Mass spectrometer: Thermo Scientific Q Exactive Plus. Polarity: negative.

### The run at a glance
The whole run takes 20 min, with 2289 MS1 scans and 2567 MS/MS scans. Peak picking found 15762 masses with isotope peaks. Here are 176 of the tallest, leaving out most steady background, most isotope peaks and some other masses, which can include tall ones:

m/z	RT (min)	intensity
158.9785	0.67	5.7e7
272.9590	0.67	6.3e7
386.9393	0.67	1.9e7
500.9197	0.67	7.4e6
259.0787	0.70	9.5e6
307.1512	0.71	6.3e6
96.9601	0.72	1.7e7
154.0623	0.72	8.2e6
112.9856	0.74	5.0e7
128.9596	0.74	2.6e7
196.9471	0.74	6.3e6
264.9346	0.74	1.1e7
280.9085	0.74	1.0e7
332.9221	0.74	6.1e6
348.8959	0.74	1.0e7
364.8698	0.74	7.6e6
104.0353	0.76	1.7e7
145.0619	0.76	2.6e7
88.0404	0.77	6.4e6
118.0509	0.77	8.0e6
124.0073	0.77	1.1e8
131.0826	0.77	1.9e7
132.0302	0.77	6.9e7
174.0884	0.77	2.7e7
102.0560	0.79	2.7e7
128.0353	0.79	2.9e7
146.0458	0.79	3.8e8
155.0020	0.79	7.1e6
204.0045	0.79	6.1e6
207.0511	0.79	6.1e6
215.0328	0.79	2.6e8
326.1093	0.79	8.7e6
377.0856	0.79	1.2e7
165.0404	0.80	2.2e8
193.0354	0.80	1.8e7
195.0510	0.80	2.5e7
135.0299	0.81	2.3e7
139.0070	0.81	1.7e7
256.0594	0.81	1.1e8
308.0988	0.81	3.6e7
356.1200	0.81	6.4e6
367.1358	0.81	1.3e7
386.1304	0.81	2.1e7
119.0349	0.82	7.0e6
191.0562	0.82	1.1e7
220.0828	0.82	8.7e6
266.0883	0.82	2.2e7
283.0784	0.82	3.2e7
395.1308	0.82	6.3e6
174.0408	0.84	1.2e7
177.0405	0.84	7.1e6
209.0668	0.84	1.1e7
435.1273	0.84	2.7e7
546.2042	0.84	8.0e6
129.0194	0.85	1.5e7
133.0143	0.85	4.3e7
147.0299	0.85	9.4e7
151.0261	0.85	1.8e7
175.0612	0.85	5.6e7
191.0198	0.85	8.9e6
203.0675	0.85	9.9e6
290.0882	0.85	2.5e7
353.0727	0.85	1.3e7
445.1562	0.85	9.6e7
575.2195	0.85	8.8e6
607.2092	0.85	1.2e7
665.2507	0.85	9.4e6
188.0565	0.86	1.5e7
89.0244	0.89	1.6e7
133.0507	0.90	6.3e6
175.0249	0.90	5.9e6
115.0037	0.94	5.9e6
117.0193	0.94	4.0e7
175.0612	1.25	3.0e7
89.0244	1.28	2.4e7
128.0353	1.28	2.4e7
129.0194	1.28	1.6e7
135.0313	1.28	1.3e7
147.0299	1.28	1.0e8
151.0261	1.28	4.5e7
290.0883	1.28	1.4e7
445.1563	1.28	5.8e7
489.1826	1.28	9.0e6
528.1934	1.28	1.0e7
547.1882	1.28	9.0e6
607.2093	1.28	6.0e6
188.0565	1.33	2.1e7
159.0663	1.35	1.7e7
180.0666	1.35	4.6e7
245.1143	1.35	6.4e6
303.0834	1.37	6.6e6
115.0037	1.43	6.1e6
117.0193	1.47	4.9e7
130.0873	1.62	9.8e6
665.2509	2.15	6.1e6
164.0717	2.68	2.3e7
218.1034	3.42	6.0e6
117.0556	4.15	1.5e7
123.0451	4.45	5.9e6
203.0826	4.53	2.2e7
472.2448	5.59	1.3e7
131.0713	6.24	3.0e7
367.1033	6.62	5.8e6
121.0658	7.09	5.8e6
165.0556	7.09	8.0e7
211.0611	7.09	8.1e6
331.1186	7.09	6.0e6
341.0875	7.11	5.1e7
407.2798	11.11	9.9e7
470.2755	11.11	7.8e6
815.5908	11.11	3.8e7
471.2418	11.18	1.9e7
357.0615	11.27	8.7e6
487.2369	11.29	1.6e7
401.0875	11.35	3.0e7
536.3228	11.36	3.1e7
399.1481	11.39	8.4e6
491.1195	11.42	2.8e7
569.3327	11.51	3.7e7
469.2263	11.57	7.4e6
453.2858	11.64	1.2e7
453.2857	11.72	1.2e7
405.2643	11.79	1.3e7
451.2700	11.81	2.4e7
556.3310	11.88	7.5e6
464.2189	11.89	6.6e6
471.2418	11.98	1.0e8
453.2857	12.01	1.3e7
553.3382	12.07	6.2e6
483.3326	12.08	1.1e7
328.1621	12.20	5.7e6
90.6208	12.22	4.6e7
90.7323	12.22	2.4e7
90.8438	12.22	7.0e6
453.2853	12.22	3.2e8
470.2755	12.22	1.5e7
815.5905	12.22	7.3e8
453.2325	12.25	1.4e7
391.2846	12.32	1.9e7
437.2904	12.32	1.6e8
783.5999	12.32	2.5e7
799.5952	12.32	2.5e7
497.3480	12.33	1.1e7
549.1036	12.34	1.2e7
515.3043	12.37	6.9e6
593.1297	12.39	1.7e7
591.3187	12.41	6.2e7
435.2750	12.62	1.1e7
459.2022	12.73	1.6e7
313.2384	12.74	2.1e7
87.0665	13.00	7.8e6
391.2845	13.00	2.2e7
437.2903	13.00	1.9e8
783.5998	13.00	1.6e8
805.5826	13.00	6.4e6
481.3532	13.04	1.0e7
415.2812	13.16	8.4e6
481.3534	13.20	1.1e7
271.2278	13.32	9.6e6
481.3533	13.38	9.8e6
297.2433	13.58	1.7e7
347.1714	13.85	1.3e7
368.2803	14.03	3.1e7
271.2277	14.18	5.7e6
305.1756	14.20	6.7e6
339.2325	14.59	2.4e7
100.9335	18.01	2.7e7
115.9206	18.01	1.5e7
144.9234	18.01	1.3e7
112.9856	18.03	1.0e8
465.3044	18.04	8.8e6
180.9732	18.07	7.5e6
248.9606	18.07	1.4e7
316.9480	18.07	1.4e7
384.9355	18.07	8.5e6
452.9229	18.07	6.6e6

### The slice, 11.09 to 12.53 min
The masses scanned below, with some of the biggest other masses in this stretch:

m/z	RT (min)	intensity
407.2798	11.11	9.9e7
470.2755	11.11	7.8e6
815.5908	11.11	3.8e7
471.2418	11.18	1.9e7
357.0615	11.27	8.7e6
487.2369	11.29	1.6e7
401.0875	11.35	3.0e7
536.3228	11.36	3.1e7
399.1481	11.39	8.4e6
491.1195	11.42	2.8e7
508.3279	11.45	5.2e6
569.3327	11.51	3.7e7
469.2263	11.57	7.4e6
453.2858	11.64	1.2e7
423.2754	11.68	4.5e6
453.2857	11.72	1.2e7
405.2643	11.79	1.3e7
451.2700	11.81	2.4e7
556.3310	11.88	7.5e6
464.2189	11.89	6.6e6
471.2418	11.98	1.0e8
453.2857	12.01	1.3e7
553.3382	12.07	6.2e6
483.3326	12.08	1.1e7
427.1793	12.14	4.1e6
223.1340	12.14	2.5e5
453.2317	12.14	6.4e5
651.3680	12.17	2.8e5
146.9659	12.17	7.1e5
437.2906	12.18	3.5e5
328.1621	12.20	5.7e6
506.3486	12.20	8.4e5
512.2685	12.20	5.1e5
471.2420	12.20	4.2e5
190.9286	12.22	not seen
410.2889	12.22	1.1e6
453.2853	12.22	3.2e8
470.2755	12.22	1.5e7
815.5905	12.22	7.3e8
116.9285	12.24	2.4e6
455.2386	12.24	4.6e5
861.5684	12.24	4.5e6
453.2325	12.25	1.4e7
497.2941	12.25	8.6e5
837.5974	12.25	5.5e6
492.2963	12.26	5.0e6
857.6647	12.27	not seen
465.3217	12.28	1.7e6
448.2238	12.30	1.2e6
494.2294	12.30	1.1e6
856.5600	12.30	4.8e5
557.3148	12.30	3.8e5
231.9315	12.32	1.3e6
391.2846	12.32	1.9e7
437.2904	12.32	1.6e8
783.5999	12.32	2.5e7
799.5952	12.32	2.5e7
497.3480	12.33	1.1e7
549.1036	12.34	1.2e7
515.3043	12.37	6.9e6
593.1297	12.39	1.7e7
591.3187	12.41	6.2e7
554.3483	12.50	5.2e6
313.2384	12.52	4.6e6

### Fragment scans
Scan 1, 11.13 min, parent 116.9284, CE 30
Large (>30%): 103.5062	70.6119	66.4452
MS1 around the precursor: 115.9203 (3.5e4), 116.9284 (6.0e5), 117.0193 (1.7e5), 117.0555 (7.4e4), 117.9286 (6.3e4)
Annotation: Reads as inorganic or metal-containing ion. A better scan would help confirm this.

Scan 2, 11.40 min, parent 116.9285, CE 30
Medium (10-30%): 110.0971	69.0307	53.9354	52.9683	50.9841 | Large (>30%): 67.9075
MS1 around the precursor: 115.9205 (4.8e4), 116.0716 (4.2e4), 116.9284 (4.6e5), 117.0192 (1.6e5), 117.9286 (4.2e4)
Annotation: Reads as inorganic or metal-containing ion. A better scan would help confirm this.

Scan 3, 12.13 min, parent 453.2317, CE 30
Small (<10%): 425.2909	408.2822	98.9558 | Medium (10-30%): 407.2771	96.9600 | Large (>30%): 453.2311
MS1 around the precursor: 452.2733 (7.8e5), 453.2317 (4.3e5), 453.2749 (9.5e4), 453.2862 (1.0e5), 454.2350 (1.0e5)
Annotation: Ion formula C24H37O6S-; adduct and structure open. This ion alone may not settle the call.
Peak formulas, by exact mass:
  453.2311 = C24H37O6S- precursor
  96.9600 = HO4S-

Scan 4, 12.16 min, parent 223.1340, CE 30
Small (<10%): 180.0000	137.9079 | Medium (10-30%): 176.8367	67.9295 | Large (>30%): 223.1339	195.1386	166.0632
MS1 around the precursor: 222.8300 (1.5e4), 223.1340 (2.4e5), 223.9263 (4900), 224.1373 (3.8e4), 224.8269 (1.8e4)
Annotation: C13H19O3-; most likely C13H20O3 as [M-H]-. No structure assigned.
Peak formulas, by exact mass:
  223.1339 = C13H19O3- precursor
  195.1386 = C12H19O2-
  166.0632 = C9H10O3-•
Ranked candidates for C13H20O3 [M-H]-:
  4% CC(C)(C)C(c1c(O)c(=O)c1=O)C(C)(C)C
  3% 4,6-ditert-butyl-3-hydroxypyran-2-one, CC(C)(C)c1cc(C(C)(C)C)c(O)c(=O)o1
  3% CCC(C)C1=C(O)C(=O)C(C)(CC)C(=O)C1 (in silico)
  90% other

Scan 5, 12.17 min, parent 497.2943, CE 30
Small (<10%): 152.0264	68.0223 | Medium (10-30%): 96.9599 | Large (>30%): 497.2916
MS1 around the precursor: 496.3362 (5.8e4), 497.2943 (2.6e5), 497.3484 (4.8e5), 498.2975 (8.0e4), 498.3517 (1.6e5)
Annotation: Tentative composition C27H45O6S-. A better scan would help confirm this. The spectrum may be mixed.
Peak formulas, by exact mass:
  497.2916 = C27H45O6S- precursor
  96.9599 = HO4S-
Ranked candidates for C27H46O6S [M-H]-:
  6% C=C(C)CCCC(COS(=O)(=O)O)C1CCC2C3CCC4C(O)C(O)CCC4(C)C3CCC12C
  6% CC(C)CCCC(CO)C1CCC2C3CC=C4C(O)C(OS(=O)(=O)O)CCC4(C)C3CCC12C
  5% CC(C)CCCC(COS(=O)(=O)O)C1CCC2C3CC=C4C(O)C(O)CCC4(C)C3CCC12C
  3% CC(C)C(CCC(C)C1CCC2C3C(O)CC4CC(=O)CCC4(C)C3CCC12C)OS(=O)(=O)O (in silico)
  80% other

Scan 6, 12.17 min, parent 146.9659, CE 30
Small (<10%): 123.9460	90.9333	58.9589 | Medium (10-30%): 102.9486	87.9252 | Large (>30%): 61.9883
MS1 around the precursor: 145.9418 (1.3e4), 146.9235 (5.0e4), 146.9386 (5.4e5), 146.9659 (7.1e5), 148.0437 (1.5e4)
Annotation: Reads as inorganic or metal-containing ion. A better scan would help confirm this.

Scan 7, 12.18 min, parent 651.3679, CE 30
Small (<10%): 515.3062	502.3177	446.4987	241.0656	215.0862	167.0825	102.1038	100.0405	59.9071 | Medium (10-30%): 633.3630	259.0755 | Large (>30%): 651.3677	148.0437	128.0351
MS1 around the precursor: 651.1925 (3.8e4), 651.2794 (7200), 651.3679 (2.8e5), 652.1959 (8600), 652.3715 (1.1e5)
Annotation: No annotation.

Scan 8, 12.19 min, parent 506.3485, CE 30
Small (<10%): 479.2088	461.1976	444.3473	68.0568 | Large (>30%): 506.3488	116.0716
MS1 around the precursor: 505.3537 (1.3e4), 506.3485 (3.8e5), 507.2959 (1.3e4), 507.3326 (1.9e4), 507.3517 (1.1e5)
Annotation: C29H48NO6-; most likely C29H49NO6 as [M-H]-. No structure assigned. Class: Steroids and steroid derivatives.
Peak formulas, by exact mass:
  506.3488 = C29H48NO6- precursor
  444.3473 = C28H46NO3-
  116.0716 = C5H10NO2-
Ranked candidates for C29H49NO6 [M-H]-:
  13% Val-CA, CC(C)C(NC(=O)CCC(C)C1CCC2C3C(O)CC4CC(O)CCC4(C)C3CC(O)C12C)C(=O)O
  3% CC(CCC(=O)NCCCCC(=O)O)C1CCC2C3C(O)CC4CC(O)CCC4(C)C3CC(O)C12C (in silico)
  84% other

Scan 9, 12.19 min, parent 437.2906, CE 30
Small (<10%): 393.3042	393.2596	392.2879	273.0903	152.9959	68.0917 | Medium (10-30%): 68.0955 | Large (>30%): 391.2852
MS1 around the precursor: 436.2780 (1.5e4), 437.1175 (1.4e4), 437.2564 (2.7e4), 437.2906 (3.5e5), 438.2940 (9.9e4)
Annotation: Ion formula C25H41O6-; adduct and structure open. Class: Steroids and steroid derivatives. A better scan would help confirm this.
Peak formulas, by exact mass:
  391.2852 = C24H39O4-

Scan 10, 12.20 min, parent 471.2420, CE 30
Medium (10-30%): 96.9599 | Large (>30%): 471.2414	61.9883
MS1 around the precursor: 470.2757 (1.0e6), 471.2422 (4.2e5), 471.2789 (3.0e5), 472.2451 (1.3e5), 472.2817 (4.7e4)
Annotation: Tentative composition C24H39O7S-. Much of the strong signal is not assigned to this ion.

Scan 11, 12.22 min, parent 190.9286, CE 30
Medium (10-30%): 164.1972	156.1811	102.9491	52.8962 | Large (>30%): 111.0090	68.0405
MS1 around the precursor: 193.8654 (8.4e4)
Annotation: Reads as inorganic or metal-containing ion. A better scan would help confirm this.

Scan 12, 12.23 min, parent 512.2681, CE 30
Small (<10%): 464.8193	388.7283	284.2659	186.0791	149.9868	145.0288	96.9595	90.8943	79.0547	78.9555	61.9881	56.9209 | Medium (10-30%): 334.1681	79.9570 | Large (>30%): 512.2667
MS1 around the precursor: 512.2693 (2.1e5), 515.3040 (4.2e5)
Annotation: Ion formula C26H42NO7S-; adduct and structure open. A better scan would help confirm this.
Peak formulas, by exact mass:
  512.2667 = C26H42NO7S- precursor
  334.1681 = C15H28NO5S-
  149.9868 = C3H4NO4S-
  145.0288 = C9H5O2-
  96.9595 = HO4S-
  79.0547 = C6H7-

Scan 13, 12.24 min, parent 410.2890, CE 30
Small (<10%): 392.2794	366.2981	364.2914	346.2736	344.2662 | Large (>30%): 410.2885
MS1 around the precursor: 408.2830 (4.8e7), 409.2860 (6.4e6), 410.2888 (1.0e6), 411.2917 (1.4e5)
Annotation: Mass differences fit CO2 to 366.2981, CH2O2 + H2O to 346.2736.

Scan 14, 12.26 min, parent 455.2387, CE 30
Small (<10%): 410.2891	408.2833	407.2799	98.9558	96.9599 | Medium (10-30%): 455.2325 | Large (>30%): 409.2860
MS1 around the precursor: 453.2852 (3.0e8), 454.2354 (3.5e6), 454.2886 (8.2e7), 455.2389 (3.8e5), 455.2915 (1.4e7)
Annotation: Tentative composition C24H37O6S-. The selected precursor is its M+2 isotope peak. The spectrum may be mixed.

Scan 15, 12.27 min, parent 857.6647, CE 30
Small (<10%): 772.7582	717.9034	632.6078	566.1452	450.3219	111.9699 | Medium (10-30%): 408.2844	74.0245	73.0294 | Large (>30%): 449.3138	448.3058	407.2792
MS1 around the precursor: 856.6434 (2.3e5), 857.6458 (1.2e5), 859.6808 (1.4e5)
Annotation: Not annotated.

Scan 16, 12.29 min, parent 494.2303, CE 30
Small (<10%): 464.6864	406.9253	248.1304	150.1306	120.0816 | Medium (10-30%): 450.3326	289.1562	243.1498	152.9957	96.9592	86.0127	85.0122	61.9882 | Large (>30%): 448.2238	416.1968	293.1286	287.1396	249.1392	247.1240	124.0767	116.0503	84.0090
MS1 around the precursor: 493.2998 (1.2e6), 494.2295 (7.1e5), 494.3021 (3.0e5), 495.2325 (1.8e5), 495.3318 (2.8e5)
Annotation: Formula candidates: C27H32N3O6- 0.48. Mass differences fit CH2O2 to 448.2238.

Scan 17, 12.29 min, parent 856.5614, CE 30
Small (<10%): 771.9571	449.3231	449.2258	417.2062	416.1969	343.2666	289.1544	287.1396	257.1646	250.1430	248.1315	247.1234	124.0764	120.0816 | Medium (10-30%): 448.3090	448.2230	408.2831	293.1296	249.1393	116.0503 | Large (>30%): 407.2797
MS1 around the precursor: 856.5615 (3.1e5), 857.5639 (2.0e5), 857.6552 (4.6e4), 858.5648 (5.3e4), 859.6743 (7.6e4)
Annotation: No annotation.

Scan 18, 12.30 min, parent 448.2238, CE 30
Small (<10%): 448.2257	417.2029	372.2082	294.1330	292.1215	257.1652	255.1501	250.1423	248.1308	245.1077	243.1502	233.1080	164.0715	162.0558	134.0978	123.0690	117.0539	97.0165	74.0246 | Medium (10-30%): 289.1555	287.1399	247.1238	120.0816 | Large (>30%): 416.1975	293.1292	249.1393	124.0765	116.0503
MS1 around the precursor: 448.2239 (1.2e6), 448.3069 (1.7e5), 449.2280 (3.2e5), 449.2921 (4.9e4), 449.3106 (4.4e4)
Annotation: Formula candidates: C26H30N3O4- 0.79. Top candidate: [M-H]- of C26H31N3O4. Assuming C26H30N3O4-: assigned ions: 416.1975 C25H26N3O3-, 372.2082 C24H26N3O-, 293.1292 C18H17N2O2-, 289.1555 C16H21N2O3-, 287.1399 C16H19N2O3-, 257.1652 C16H21N2O-, 255.1501 C16H19N2O-, 249.1393 C17H17N2-, 247.1238 C17H15N2-, 245.1077 C17H13N2-, 243.1502 C15H19N2O-, 233.1080 C16H13N2-, 164.0715 C9H10NO2-, 162.0558 C9H8NO2-, 124.0765 C7H10NO-, 120.0816 C8H10N-, 116.0503 C8H6N-, 74.0246 C2H4NO2-. Mass differences fit CH4O to 416.1975.

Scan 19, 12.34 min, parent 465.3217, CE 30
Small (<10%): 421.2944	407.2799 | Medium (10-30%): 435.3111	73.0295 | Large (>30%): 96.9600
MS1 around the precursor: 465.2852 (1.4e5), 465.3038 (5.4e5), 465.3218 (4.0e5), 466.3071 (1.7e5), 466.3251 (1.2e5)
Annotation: No confident match or formula. The spectrum may be mixed.

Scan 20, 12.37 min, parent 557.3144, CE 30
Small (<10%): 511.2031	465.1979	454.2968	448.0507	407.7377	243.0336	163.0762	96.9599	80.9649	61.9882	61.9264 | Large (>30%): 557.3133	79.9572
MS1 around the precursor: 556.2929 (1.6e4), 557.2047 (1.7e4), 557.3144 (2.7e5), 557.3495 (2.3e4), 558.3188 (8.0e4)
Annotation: Tentative composition C29H49O8S-.
Peak formulas, by exact mass:
  557.3133 = C29H49O8S- precursor
  243.0336 = C10H11O5S-
  163.0762 = C10H11O2-
  96.9599 = HO4S-
  80.9649 = HO3S-

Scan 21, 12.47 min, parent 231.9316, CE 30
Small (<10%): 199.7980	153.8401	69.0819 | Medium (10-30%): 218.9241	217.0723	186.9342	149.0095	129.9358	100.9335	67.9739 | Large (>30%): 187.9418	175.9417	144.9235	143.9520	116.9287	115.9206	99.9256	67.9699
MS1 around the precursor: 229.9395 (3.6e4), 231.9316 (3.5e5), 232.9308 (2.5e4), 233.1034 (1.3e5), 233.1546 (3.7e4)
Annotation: Reads as inorganic or metal-containing ion.

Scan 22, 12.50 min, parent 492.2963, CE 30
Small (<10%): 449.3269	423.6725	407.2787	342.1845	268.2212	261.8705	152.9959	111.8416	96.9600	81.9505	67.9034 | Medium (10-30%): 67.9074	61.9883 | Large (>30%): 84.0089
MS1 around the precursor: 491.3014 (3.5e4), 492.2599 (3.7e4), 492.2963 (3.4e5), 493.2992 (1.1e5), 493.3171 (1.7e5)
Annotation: Tentative composition C27H42NO7-. This ion alone may not settle the call.
Peak formulas, by exact mass:
  407.2787 = C24H39O5-
  84.0089 = C3H2NO2-

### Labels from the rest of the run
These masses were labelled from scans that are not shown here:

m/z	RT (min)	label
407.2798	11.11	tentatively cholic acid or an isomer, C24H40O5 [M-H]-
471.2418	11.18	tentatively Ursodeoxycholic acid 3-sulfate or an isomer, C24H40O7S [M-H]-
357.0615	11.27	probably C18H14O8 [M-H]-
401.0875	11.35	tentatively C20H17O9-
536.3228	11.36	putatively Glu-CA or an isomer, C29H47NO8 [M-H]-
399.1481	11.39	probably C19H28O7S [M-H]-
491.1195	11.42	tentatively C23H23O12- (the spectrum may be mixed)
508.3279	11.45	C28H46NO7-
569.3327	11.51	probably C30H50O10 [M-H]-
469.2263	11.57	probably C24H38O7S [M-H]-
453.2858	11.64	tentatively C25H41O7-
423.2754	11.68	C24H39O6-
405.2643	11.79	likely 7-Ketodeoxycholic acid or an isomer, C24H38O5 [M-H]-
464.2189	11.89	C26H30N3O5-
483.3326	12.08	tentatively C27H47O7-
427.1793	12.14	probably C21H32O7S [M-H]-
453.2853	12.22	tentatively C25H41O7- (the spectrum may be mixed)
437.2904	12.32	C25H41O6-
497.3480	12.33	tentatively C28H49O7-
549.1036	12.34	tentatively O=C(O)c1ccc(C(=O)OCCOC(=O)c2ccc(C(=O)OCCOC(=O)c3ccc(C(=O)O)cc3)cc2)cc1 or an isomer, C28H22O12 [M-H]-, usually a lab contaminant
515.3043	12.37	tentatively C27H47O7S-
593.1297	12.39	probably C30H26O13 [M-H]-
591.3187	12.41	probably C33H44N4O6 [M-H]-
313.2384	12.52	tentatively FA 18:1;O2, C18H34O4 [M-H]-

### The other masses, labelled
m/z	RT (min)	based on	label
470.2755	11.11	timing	probably [M+NO3]- of the molecule that gives 407.2798 (tentatively cholic acid or an isomer)
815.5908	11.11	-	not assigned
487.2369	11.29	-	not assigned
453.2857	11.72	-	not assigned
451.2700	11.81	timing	probably [M+HCOO]- of the molecule that gives 405.2643 (likely 7-Ketodeoxycholic acid or an isomer)
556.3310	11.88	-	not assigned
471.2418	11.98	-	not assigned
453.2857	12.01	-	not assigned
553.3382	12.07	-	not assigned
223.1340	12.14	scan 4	probably C13H20O3 [M-H]-
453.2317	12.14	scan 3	probably C24H37O6S-
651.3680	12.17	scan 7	not assigned
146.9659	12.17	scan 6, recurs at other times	probably an inorganic or metal-containing ion (perhaps background, or a peak's tail)
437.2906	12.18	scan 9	probably C25H41O6-
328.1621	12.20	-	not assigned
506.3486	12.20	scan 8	probably C29H49NO6 [M-H]-
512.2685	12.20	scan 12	probably C26H42NO7S-
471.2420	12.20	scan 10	tentatively C24H39O7S- (the spectrum may be mixed)
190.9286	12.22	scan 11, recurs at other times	probably an inorganic or metal-containing ion (not in the survey scan, so doubtful) (perhaps background, or a peak's tail)
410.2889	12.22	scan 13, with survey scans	probably an isotope peak of 407.2796
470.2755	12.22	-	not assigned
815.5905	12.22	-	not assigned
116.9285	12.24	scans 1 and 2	probably an inorganic or metal-containing ion
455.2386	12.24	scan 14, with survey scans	probably an isotope peak of 453.2325
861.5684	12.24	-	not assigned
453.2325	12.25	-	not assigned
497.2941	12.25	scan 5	tentatively C27H45O6S- (the spectrum may be mixed)
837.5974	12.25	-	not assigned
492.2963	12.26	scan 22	tentatively C27H42NO7-
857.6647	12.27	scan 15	not assigned
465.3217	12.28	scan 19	not assigned
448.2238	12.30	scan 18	not assigned
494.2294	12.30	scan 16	not assigned
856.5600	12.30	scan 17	not assigned
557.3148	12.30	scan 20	tentatively C29H49O8S-
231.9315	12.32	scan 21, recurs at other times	probably an inorganic or metal-containing ion (perhaps background, or a peak's tail)
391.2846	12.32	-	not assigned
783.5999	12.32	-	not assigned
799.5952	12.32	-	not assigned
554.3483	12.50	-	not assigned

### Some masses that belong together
- At 11.11 min, 2 masses probably come from one molecule, tentatively cholic acid or an isomer (C24H40O5): 407.2798 [M-H]- and 470.2755 [M+NO3]-.
- At 11.79 min, 2 masses probably come from one molecule, likely 7-Ketodeoxycholic acid or an isomer (C24H38O5): 405.2643 [M-H]- and 451.2700 [M+HCOO]-.